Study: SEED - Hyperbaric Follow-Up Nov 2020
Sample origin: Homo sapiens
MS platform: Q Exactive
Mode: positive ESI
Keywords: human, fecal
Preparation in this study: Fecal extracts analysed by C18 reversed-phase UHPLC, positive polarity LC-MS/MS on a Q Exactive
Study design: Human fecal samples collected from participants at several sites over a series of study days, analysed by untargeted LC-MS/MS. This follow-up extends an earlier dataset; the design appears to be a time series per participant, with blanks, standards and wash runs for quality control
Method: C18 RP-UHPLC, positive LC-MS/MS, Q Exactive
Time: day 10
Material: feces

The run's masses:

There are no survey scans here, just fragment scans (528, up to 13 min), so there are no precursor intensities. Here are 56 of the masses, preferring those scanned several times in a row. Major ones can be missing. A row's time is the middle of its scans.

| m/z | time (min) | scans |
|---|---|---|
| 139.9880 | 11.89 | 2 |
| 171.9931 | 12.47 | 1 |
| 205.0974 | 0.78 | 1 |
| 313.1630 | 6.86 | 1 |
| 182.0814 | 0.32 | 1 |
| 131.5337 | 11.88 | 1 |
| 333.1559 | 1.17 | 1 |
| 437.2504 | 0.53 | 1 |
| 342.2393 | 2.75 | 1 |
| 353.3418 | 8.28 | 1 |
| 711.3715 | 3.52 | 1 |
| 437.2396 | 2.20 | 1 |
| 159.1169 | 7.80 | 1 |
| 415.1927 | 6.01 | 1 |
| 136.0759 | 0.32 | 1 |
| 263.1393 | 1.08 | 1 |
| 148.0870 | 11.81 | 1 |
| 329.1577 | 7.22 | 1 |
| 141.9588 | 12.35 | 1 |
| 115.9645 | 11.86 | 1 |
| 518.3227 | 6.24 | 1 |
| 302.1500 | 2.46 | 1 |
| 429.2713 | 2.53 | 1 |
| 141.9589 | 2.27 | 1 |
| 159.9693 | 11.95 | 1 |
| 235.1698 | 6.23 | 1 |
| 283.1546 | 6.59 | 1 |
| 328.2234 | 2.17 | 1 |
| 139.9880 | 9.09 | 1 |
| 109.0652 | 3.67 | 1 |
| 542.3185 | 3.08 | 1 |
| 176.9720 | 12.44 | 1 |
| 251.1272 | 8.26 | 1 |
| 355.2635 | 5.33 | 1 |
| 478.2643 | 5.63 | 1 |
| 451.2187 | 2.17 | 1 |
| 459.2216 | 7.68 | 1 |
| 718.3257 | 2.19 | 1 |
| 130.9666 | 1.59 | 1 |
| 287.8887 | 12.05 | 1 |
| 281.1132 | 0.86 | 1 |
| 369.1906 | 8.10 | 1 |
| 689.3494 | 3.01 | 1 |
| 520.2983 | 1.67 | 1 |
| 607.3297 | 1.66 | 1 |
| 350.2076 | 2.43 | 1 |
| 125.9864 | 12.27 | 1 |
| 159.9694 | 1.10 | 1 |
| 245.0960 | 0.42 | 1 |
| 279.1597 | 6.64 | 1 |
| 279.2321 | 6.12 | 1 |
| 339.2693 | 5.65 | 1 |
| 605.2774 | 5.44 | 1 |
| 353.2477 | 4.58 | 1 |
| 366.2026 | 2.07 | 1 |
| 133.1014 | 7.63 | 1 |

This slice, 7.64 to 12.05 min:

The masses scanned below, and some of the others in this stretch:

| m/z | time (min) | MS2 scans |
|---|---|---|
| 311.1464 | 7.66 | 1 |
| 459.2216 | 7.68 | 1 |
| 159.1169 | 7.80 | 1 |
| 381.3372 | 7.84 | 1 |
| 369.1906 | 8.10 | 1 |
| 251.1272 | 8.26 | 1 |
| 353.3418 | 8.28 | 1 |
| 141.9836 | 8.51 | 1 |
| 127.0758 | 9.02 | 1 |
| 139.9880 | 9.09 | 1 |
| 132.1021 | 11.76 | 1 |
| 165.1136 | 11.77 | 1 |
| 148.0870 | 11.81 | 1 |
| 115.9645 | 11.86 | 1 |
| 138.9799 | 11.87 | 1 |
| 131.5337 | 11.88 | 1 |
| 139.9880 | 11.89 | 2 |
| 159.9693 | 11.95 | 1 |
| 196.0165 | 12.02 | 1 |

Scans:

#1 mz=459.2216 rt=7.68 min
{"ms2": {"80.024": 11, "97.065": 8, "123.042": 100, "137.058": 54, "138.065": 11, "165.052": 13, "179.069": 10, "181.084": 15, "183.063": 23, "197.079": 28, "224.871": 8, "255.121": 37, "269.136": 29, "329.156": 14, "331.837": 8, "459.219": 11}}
Ion formula probably C20H36NaO10+. Confidence 0.59.
Peak assignments:
- 97.065 C6H9O+
- 123.042 C5H8NaO2+
- 137.058 C6H10NaO2+
- 165.052 C7H10NaO3+
- 179.069 C8H12NaO3+
- 181.084 C8H14NaO3+
- 183.063 C7H12NaO4+
- 197.079 C8H14NaO4+
- 255.121 C11H20NaO5+
- 269.136 C12H22NaO5+
- 459.219 precursor

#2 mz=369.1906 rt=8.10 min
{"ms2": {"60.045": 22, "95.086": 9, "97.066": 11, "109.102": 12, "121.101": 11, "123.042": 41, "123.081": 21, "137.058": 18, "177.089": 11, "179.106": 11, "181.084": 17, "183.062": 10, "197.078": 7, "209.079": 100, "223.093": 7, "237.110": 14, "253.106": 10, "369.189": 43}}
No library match. No formula scored well. Fragments with one fitting formula: 121.101 C9H13+, 109.102 C8H13+, 97.066 C6H9O+, 95.086 C7H11+.

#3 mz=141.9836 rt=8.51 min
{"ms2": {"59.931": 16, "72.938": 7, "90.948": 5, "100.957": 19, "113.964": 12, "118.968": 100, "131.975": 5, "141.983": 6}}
Reads as inorganic or metal-containing ion. Confidence 0.80.

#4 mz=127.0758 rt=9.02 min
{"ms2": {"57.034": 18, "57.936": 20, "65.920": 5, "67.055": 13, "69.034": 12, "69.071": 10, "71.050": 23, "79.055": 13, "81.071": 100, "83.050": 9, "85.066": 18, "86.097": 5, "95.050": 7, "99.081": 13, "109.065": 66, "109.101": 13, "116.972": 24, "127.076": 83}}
C7H11O2+; most likely C7H10O2 as [M+H]+. No structure assigned. Confidence 0.90.
Peak assignments:
- 57.034 C3H5O+ (C4H6O lost)
- 67.055 C5H7+ (C2H4O2 lost)
- 69.034 C4H5O+ (C3H6O lost)
- 69.071 C5H9+ (C2H2O2 lost)
- 71.050 C4H7O+ (C3H4O lost)
- 79.055 C6H7+ (CH4O2 lost)
- 81.071 C6H9+ (CH2O2 lost)
- 83.050 C5H7O+ (C2H4O lost)
- 85.066 C5H9O+ (C2H2O lost)
- 95.050 C6H7O+ (CH4O lost)
- 99.081 C6H11O+ (CO lost)
- 109.065 C7H9O+ (H2O lost)
- 127.076 precursor

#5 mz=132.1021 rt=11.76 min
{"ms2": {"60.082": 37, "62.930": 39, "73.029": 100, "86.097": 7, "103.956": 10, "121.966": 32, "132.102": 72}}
C6H14NO2+; most likely C6H14NO2 as [M]+. No structure assigned. Confidence 0.80. Likely class: Organonitrogen compounds.
Chance of each structure:
- 2-formyloxyethyl(trimethyl)azanium, C[N+](C)(C)CCOC=O as [M]+ (0.44)
- Beta-alanine betaine, C[N+](C)(C)CCC(=O)[O-] as [M+H]+ (0.11)
- something else (0.45)
Peak assignments:
- 60.082 C3H10N+ (C3H4O2 lost)
- 73.029 C3H5O2+ (C3H9N lost)
- 86.097 C5H12N+ (CH2O2 lost)
- 132.102 precursor

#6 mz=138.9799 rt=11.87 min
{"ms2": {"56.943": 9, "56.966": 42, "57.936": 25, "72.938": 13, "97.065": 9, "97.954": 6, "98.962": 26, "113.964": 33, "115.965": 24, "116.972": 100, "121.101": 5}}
Reads as inorganic or metal-containing ion. Confidence 0.80.

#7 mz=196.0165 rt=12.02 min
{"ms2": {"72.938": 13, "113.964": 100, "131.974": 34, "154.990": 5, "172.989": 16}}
Reads as inorganic or metal-containing ion. Confidence 0.80.

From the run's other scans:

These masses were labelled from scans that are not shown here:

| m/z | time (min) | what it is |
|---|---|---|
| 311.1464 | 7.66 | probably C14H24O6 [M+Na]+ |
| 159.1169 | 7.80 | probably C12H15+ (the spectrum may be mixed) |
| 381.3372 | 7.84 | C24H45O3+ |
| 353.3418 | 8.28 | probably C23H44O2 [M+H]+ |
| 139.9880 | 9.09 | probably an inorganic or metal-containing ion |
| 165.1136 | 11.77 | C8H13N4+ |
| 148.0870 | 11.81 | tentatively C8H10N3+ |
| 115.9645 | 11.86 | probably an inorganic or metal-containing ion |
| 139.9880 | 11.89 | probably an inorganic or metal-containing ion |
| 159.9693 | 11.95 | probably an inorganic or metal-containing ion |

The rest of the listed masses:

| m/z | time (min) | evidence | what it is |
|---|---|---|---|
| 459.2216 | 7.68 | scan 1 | tentatively C20H36NaO10+ |
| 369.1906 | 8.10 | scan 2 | no label |
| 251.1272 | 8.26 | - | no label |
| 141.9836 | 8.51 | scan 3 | probably an inorganic or metal-containing ion |
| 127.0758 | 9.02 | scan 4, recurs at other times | probably C7H10O2 [M+H]+ (perhaps background, or a peak's tail) |
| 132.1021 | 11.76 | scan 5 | probably C6H14NO2 [M]+ |
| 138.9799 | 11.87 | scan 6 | probably an inorganic or metal-containing ion |
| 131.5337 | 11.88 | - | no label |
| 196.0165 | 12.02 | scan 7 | probably an inorganic or metal-containing ion |